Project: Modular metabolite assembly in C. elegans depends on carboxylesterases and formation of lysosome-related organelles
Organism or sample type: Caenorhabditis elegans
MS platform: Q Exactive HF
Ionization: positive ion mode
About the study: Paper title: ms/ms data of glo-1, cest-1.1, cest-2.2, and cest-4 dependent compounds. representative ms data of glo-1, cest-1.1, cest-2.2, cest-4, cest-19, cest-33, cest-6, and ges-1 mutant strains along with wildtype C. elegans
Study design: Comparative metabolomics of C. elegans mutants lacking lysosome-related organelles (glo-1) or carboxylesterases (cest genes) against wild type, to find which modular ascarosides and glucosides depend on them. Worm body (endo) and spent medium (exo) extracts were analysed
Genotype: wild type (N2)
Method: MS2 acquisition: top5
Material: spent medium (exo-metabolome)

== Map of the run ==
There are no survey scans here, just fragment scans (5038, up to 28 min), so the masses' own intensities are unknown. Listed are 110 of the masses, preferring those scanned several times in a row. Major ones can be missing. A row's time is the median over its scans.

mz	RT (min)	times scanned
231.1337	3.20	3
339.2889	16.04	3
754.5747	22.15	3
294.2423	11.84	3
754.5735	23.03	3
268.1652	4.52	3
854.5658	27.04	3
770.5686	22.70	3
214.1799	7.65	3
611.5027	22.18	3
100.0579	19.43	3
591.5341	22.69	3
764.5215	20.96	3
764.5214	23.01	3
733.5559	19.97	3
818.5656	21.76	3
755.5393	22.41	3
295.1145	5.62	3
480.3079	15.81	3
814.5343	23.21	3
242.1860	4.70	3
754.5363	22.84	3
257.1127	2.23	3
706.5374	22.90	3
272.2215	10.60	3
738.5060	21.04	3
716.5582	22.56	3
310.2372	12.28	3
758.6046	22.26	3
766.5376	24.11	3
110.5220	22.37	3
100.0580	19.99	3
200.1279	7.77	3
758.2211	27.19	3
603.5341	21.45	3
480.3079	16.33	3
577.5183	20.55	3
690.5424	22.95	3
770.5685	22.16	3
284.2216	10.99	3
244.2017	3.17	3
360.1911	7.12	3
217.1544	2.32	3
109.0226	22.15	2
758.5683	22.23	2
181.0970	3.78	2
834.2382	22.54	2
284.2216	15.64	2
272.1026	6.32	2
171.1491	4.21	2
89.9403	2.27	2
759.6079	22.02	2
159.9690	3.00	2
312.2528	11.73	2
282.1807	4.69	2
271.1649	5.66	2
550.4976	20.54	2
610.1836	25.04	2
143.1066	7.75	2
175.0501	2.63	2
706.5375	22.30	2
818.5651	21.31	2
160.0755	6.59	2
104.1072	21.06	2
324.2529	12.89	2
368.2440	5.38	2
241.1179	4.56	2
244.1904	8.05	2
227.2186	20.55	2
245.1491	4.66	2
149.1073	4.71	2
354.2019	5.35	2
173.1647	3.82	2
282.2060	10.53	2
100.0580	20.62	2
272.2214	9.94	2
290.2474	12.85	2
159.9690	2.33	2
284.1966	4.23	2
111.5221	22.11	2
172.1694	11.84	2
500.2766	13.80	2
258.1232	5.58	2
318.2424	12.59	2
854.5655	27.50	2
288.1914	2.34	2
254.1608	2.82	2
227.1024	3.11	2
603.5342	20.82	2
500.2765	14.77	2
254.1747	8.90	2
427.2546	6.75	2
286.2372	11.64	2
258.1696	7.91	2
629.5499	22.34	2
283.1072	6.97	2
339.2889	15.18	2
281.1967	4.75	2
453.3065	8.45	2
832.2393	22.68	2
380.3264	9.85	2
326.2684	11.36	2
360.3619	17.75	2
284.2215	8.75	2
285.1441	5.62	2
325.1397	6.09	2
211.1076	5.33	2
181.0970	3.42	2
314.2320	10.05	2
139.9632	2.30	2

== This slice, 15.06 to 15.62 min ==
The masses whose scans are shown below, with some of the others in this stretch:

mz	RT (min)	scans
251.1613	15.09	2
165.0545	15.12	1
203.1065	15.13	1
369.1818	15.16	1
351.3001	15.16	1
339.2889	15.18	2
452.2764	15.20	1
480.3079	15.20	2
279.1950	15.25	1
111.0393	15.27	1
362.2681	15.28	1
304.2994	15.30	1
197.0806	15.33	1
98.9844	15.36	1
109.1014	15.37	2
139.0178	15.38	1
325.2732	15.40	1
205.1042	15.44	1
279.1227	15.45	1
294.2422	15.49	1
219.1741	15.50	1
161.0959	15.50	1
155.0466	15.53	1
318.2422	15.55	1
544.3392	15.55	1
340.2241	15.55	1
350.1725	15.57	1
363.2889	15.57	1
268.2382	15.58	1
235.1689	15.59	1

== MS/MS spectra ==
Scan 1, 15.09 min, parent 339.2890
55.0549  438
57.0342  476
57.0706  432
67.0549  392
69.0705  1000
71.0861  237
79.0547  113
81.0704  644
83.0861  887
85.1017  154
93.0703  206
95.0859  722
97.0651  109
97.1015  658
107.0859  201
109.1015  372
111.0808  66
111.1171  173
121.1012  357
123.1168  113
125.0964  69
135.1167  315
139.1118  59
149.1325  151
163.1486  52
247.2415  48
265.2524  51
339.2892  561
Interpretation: The ion is C21H39O3+. Class: Glycerolipids.
Peak assignments:
  339.2892 precursor
  265.2524 C18H33O+ loss of C3H6O2
  163.1486 C12H19+
  149.1325 C11H17+
  139.1118 C9H15O+
  135.1167 C10H15+
  125.0964 C8H13O+
  123.1168 C9H15+
  121.1012 C9H13+
  111.1171 C8H15+
  111.0808 C7H11O+
  109.1015 C8H13+
  107.0859 C8H11+
  97.1015 C7H13+
  97.0651 C6H9O+
  95.0859 C7H11+
  93.0703 C7H9+
  85.1017 C6H13+
  83.0861 C6H11+
  81.0704 C6H9+
  79.0547 C6H7+
  71.0861 C5H11+
  69.0705 C5H9+
  67.0549 C5H7+
  57.0706 C4H9+
  57.0342 C3H5O+
  55.0549 C4H7+

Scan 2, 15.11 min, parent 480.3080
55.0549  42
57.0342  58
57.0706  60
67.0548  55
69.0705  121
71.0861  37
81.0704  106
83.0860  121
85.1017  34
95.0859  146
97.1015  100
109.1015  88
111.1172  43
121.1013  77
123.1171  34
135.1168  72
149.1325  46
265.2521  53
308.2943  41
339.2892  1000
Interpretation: lysophosphatidylethanolamine; LPE 18:1; C23H46NO7P; [M+H]+.
Peak assignments:
  149.1325 C11H17+
  135.1168 C10H15+
  121.1013 C9H13+
  111.1172 C8H15+
  109.1015 C8H13+
  97.1015 C7H13+
  95.0859 C7H11+
  83.0860 C6H11+
  81.0704 C6H9+
  69.0705 C5H9+
  67.0548 C5H7+
  57.0706 C4H9+
  57.0342 C3H5O+
  55.0549 C4H7+

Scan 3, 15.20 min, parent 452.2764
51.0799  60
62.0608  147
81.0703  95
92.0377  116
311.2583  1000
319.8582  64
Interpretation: Level 3: LPE 16:1 | C21H42NO7P | [M+H]+.
Peak assignments:
  311.2583 C19H35O3+
  81.0703 C6H9+
  62.0608 C2H8NO+

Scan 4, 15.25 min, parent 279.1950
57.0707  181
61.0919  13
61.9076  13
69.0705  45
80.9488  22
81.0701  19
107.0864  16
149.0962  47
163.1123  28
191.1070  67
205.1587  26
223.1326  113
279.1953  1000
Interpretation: Tentative composition C17H27O3+.
Peak assignments:
  279.1953 precursor
  223.1326 C13H19O3+ loss of C4H8
  205.1587 C14H21O+ loss of C3H6O2
  191.1070 C12H15O2+ loss of C5H12O
  163.1123 C11H15O+
  149.0962 C10H13O+
  107.0864 C8H11+
  81.0701 C6H9+
  69.0705 C5H9+
  57.0707 C4H9+

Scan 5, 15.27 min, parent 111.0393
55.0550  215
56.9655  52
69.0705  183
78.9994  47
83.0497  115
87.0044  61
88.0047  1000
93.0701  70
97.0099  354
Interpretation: Unknown.

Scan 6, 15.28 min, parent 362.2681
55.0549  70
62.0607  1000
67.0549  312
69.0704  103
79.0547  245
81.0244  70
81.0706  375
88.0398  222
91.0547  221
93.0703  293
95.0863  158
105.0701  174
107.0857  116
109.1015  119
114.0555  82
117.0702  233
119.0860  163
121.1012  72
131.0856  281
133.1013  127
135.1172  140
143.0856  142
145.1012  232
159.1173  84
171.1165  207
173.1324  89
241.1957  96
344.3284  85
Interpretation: The ion is C22H36NO3+.
Peak assignments:
  241.1957 C18H25+
  173.1324 C13H17+
  171.1165 C13H15+
  159.1173 C12H15+
  145.1012 C11H13+
  143.0856 C11H11+
  135.1172 C10H15+
  133.1013 C10H13+
  131.0856 C10H11+
  121.1012 C9H13+
  119.0860 C9H11+
  117.0702 C9H9+
  114.0555 C5H8NO2+
  109.1015 C8H13+
  107.0857 C8H11+
  105.0701 C8H9+
  95.0863 C7H11+
  93.0703 C7H9+
  91.0547 C7H7+
  88.0398 C3H6NO2+
  81.0706 C6H9+
  79.0547 C6H7+
  69.0704 C5H9+
  67.0549 C5H7+
  62.0607 C2H8NO+
  55.0549 C4H7+

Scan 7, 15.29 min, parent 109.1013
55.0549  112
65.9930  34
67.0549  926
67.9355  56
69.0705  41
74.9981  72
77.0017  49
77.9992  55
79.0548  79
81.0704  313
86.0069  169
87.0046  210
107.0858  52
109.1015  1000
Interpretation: The ion is C8H13+. This scan alone may not settle the call.
Peak assignments:
  109.1015 precursor
  81.0704 C6H9+ loss of C2H4
  79.0548 C6H7+ loss of C2H6
  69.0705 C5H9+ loss of C3H4
  67.0549 C5H7+ loss of C3H6
  55.0549 C4H7+ loss of C4H6

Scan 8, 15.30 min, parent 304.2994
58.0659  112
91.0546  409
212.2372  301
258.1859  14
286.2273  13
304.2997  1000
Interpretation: [M]+ of C21H38N: Benzododecinium, CCCCCCCCCCCC[N+](C)(C)Cc1ccccc1, or an isomer much like it. Class: Benzene and substituted derivatives.
Peak assignments:
  304.2997 precursor
  212.2372 C14H30N+ loss of C7H8
  91.0546 C7H7+
  58.0659 C3H8N+
Possible structures for C21H38N [M]+ (probability):
  Benzododecinium, CCCCCCCCCCCC[N+](C)(C)Cc1ccccc1 0.48
  none of these 0.52

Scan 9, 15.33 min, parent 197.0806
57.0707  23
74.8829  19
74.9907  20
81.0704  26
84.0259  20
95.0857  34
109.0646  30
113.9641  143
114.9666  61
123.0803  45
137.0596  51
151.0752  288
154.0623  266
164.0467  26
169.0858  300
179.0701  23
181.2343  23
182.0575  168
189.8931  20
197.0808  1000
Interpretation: C10H13O4+; most likely C10H12O4 as [M+H]+. No structure assigned.
Peak assignments:
  197.0808 precursor
  182.0575 C9H10O4+•
  179.0701 C10H11O3+ loss of H2O
  169.0858 C9H13O3+ loss of CO
  154.0623 C8H10O3+•
  151.0752 C9H11O2+ loss of CH2O2
  137.0596 C8H9O2+ loss of C2H4O2
  123.0803 C8H11O+ loss of C2H2O3
  109.0646 C7H9O+ loss of C3H4O3
  95.0857 C7H11+
  81.0704 C6H9+
  57.0707 C4H9+
Possible structures for C10H12O4 [M+H]+ (probability):
  2,6-dimethoxy-3,5-dimethylcyclohexa-2,5-diene-1,4-dione, COC1=C(C)C(=O)C(C)=C(OC)C1=O 0.07
  Aurantiogliocladin, COC1=C(OC)C(=O)C(C)=C(C)C1=O 0.05
  4,5-dimethoxy-3,6-dimethylcyclohexa-3,5-diene-1,2-dione, COC1=C(C)C(=O)C(=O)C(C)=C1OC 0.04
  none of these 0.84

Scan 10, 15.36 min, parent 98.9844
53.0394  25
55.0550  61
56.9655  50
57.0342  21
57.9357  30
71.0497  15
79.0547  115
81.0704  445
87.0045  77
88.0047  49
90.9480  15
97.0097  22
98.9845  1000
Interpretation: Tentative composition H4O4P+. Possibly formed in the source.

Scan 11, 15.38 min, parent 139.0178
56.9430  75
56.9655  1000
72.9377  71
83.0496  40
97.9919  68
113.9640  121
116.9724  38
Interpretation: Likely inorganic or metal-containing ion.

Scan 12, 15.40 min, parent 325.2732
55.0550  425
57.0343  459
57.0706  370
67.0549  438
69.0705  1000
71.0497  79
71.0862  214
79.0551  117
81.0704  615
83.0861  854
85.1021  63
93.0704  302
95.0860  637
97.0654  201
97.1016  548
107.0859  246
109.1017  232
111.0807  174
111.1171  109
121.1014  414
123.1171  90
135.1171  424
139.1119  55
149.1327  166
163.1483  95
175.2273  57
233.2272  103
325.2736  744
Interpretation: C20H37O3+; most likely C20H38O4 as [M+H-H2O]+. No structure assigned. Class: Glycerolipids.
Peak assignments:
  325.2736 precursor
  233.2272 C17H29+ loss of C3H8O3
  163.1483 C12H19+
  149.1327 C11H17+
  139.1119 C9H15O+
  135.1171 C10H15+
  123.1171 C9H15+
  121.1014 C9H13+
  111.1171 C8H15+
  111.0807 C7H11O+
  109.1017 C8H13+
  107.0859 C8H11+
  97.1016 C7H13+
  97.0654 C6H9O+
  95.0860 C7H11+
  93.0704 C7H9+
  85.1021 C6H13+
  83.0861 C6H11+
  81.0704 C6H9+
  79.0551 C6H7+
  71.0862 C5H11+
  71.0497 C4H7O+
  69.0705 C5H9+
  67.0549 C5H7+
  57.0706 C4H9+
  57.0343 C3H5O+
  55.0550 C4H7+

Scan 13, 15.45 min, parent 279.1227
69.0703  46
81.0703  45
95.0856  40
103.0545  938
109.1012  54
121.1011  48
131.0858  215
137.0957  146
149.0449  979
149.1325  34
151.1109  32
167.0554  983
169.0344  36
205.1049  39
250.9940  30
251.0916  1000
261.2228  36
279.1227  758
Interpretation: Tentative composition C15H19O5+.
Peak assignments:
  279.1227 precursor
  251.0916 C13H15O5+ loss of C2H4
  149.0449 C5H9O5+
  137.0957 C9H13O+
  131.0858 C10H11+
  121.1011 C9H13+
  109.1012 C8H13+
  103.0545 C8H7+
  95.0856 C7H11+
  81.0703 C6H9+
  69.0703 C5H9+

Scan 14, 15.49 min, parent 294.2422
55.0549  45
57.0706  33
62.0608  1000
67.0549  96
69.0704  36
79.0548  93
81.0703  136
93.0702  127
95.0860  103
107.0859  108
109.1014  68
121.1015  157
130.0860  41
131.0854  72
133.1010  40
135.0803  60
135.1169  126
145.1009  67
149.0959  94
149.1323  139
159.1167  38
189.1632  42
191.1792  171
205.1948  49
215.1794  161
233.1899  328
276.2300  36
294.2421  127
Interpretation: Level 3: NAE 16:3 | C18H31NO2 | [M+H]+.
Peak assignments:
  294.2421 precursor
  233.1899 C16H25O+ loss of C2H7NO
  215.1794 C16H23+
  205.1948 C15H25+ loss of C3H7NO2
  191.1792 C14H23+
  149.1323 C11H17+
  149.0959 C10H13O+
  145.1009 C11H13+
  135.1169 C10H15+
  135.0803 C9H11O+
  131.0854 C10H11+
  130.0860 C6H12NO2+
  121.1015 C9H13+
  109.1014 C8H13+
  107.0859 C8H11+
  95.0860 C7H11+
  93.0702 C7H9+
  81.0703 C6H9+
  79.0548 C6H7+
  67.0549 C5H7+
  62.0608 C2H8NO+
  55.0549 C4H7+

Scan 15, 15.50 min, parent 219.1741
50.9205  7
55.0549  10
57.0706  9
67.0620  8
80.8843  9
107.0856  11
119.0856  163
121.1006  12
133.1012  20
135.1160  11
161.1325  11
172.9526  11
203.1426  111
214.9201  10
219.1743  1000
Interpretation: Tentative composition C15H23O+. This spectrum alone may not be enough to confirm it.
Peak assignments:
  219.1743 precursor
  161.1325 C12H17+ loss of C3H6O
  133.1012 C10H13+ loss of C5H10O
  121.1006 C9H13+ loss of C6H10O
  119.0856 C9H11+
  107.0856 C8H11+
  57.0706 C4H9+
  55.0549 C4H7+

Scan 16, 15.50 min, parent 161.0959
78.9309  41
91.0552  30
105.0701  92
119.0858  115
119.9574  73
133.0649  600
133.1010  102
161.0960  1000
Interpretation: The ion is C11H13O+.
Peak assignments:
  161.0960 precursor
  133.1010 C10H13+ loss of CO
  133.0649 C9H9O+ loss of C2H4
  119.0858 C9H11+ loss of C2H2O
  105.0701 C8H9+ loss of C3H4O
  91.0552 C7H7+ loss of C4H6O

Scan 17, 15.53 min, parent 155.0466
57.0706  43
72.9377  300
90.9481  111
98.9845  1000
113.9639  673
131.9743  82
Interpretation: Likely Diethyl hydrogen phosphate, CCOP(=O)(O)OCC (C4H11O4P, [M+H]+). Some main peaks are unassigned, so the spectrum may be mixed.

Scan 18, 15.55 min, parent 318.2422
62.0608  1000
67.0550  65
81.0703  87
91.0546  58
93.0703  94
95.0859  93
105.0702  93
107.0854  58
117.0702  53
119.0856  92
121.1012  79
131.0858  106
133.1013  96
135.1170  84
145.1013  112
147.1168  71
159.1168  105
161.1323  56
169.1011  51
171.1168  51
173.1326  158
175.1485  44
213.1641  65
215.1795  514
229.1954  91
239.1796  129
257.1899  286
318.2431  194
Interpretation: [M+H]+ of NAE 18:5, C20H31NO2 (rule-based lipid annotation).
Peak assignments:
  318.2431 precursor
  257.1899 C18H25O+ loss of C2H7NO
  239.1796 C18H23+
  229.1954 C17H25+ loss of C3H7NO2
  215.1795 C16H23+
  213.1641 C16H21+
  175.1485 C13H19+
  173.1326 C13H17+
  171.1168 C13H15+
  169.1011 C13H13+
  161.1323 C12H17+
  159.1168 C12H15+
  147.1168 C11H15+
  145.1013 C11H13+
  135.1170 C10H15+
  133.1013 C10H13+
  131.0858 C10H11+
  121.1012 C9H13+
  119.0856 C9H11+
  117.0702 C9H9+
  107.0854 C8H11+
  105.0702 C8H9+
  95.0859 C7H11+
  93.0703 C7H9+
  91.0546 C7H7+
  81.0703 C6H9+
  67.0550 C5H7+
  62.0608 C2H8NO+

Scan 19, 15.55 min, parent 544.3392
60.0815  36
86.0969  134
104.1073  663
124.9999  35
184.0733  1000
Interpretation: [M+H]+ of LPC 20:4, C28H50NO7P (rule-based lipid annotation).
Peak assignments:
  184.0733 C5H15NO4P+
  104.1073 C5H14NO+
  86.0969 C5H12N+

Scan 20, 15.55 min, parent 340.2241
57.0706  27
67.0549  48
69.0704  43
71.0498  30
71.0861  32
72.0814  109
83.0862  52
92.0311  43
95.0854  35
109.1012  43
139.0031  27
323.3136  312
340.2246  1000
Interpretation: Elutes with scan 18, and the two masses fit one molecule, C20H31NO2, as [M+H]+ there and [M+Na]+ here. The ion is then C20H31NNaO2+.
Peak assignments:
  340.2246 precursor
  109.1012 C8H13+
  95.0854 C7H11+
  83.0862 C6H11+
  72.0814 C4H10N+
  71.0861 C5H11+
  71.0498 C4H7O+
  69.0704 C5H9+
  67.0549 C5H7+
  57.0706 C4H9+

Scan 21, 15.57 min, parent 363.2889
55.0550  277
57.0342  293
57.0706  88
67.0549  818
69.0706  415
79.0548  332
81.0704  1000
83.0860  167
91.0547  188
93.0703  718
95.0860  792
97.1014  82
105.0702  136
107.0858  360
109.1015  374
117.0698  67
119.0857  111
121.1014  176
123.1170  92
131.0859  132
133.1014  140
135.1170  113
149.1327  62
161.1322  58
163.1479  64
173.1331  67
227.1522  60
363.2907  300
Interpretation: C23H39O3+; most likely C23H40O4 as [M+H-H2O]+. No structure assigned.
Peak assignments:
  363.2907 precursor
  173.1331 C13H17+
  163.1479 C12H19+
  161.1322 C12H17+
  149.1327 C11H17+
  135.1170 C10H15+
  133.1014 C10H13+
  131.0859 C10H11+
  123.1170 C9H15+
  121.1014 C9H13+
  119.0857 C9H11+
  117.0698 C9H9+
  109.1015 C8H13+
  107.0858 C8H11+
  105.0702 C8H9+
  97.1014 C7H13+
  95.0860 C7H11+
  93.0703 C7H9+
  91.0547 C7H7+
  83.0860 C6H11+
  81.0704 C6H9+
  79.0548 C6H7+
  69.0706 C5H9+
  67.0549 C5H7+
  57.0706 C4H9+
  57.0342 C3H5O+
  55.0550 C4H7+

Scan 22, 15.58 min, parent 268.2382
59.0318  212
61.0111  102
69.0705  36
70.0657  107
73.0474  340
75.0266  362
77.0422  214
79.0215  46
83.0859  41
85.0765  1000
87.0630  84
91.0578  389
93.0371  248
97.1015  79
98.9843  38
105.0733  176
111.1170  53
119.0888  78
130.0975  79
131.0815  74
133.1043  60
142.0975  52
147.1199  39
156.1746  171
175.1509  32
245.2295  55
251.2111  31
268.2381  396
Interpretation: Fragments with one fitting formula: 156.1746 C10H22N+, 142.0975 C6H12N3O+, 130.0975 C5H12N3O+, 111.1170 C8H15+, 97.1015 C7H13+, 85.0765 C4H9N2+, 70.0657 C4H8N+.

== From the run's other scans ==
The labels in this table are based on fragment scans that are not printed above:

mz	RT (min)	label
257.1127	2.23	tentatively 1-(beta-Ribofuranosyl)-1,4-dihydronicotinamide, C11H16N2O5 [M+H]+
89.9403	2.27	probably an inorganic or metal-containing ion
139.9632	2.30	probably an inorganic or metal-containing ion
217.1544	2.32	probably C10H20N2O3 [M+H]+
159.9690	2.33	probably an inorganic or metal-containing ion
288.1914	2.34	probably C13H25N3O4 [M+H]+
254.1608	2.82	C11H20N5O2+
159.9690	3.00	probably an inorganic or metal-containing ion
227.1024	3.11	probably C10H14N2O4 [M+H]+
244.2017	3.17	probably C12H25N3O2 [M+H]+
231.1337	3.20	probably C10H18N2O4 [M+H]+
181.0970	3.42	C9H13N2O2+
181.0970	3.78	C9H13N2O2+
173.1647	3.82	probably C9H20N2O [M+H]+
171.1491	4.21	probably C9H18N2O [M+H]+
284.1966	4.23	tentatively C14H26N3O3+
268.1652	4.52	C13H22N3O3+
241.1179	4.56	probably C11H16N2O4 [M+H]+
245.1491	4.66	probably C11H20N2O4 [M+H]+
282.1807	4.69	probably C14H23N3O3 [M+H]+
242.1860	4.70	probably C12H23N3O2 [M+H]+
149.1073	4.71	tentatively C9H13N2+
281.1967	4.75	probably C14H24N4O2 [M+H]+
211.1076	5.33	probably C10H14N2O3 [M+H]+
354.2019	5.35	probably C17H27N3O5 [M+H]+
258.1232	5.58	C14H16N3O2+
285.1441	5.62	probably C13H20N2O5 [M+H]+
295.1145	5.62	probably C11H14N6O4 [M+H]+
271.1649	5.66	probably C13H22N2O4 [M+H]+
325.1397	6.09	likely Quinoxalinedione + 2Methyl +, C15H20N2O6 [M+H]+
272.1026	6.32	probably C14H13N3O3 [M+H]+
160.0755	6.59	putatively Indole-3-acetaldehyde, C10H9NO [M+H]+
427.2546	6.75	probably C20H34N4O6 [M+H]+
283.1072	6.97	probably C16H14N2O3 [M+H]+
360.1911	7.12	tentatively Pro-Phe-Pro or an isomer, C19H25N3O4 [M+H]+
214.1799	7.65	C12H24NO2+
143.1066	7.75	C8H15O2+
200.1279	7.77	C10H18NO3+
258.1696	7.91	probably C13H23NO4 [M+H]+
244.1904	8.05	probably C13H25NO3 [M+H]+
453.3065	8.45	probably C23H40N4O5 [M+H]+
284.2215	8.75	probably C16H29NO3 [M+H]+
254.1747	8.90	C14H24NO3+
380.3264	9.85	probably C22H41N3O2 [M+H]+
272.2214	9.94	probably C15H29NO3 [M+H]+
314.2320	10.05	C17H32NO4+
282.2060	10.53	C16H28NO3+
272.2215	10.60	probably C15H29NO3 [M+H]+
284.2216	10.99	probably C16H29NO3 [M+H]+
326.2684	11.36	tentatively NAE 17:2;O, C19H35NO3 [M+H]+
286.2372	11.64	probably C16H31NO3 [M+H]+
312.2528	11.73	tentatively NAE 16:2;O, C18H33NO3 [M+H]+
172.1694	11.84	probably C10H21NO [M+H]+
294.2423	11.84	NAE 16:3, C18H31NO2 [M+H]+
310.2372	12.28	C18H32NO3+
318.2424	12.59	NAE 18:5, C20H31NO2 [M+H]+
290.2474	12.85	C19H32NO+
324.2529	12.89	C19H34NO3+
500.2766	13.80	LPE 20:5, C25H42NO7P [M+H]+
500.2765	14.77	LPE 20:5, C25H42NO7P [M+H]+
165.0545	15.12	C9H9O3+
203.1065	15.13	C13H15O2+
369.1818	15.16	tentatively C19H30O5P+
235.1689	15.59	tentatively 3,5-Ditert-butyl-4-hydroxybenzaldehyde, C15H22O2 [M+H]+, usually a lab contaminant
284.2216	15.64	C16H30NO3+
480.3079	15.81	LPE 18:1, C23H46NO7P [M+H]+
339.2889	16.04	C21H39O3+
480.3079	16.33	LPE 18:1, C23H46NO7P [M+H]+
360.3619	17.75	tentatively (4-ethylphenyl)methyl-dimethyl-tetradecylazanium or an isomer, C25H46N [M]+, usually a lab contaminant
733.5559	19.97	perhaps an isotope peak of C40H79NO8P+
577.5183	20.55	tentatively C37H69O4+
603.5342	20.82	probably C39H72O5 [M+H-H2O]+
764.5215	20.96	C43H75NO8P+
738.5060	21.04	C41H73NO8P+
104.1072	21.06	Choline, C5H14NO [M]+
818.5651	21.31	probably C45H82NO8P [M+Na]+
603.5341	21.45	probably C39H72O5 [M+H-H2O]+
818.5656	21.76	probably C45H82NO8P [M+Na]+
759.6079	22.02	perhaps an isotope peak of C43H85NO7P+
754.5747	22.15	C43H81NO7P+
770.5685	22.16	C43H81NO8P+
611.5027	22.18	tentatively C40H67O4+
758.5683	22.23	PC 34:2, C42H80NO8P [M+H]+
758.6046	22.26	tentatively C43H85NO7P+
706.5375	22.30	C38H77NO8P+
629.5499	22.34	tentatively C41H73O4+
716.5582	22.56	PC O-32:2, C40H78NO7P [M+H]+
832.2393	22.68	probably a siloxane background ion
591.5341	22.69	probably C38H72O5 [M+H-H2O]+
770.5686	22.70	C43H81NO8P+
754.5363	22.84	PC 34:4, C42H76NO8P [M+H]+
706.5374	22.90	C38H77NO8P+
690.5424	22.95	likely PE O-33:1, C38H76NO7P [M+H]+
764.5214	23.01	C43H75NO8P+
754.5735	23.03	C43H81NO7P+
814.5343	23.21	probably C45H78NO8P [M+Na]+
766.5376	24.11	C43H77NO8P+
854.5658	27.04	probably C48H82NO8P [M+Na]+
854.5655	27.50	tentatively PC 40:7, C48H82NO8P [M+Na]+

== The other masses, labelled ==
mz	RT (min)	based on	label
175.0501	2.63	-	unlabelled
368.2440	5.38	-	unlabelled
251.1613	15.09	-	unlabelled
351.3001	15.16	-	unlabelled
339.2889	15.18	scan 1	C21H39O3+
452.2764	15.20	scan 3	LPE 16:1, C21H42NO7P [M+H]+
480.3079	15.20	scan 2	LPE 18:1, C23H46NO7P [M+H]+
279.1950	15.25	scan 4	tentatively C17H27O3+
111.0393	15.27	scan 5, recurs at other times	unlabelled (perhaps background, or a peak's tail)
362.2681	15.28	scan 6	C22H36NO3+
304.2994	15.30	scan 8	Benzododecinium or an isomer, C21H38N [M]+, usually a lab contaminant
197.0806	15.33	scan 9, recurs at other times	probably C10H12O4 [M+H]+ (perhaps background, or a peak's tail)
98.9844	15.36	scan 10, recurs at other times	tentatively H4O4P+ (perhaps background, or a peak's tail)
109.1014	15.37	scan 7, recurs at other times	probably C8H13+ (perhaps background, or a peak's tail)
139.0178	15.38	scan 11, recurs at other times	probably an inorganic or metal-containing ion (perhaps background, or a peak's tail)
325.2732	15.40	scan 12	probably C20H38O4 [M+H-H2O]+
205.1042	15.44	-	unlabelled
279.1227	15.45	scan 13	tentatively C15H19O5+
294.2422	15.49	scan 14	NAE 16:3, C18H31NO2 [M+H]+
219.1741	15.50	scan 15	tentatively C15H23O+
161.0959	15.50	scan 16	C11H13O+
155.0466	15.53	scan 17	likely Diethyl hydrogen phosphate, C4H11O4P [M+H]+ (the spectrum may be mixed), usually a lab contaminant
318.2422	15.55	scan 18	NAE 18:5, C20H31NO2 [M+H]+
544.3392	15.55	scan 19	LPC 20:4, C28H50NO7P [M+H]+
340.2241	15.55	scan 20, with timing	probably [M+Na]+ of the molecule that gives 318.2422 (NAE 18:5)
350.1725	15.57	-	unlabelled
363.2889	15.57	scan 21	probably C23H40O4 [M+H-H2O]+
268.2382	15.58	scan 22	unlabelled
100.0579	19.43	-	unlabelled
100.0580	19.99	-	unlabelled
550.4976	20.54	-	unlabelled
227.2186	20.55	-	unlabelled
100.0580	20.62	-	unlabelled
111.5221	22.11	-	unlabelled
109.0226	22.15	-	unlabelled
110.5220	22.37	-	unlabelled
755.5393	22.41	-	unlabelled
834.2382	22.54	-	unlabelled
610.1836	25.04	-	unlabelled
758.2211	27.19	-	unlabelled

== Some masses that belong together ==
- At 15.55 min, 2 masses probably come from one molecule, NAE 18:5 (C20H31NO2): 318.2422 [M+H]+ and 340.2241 [M+Na]+.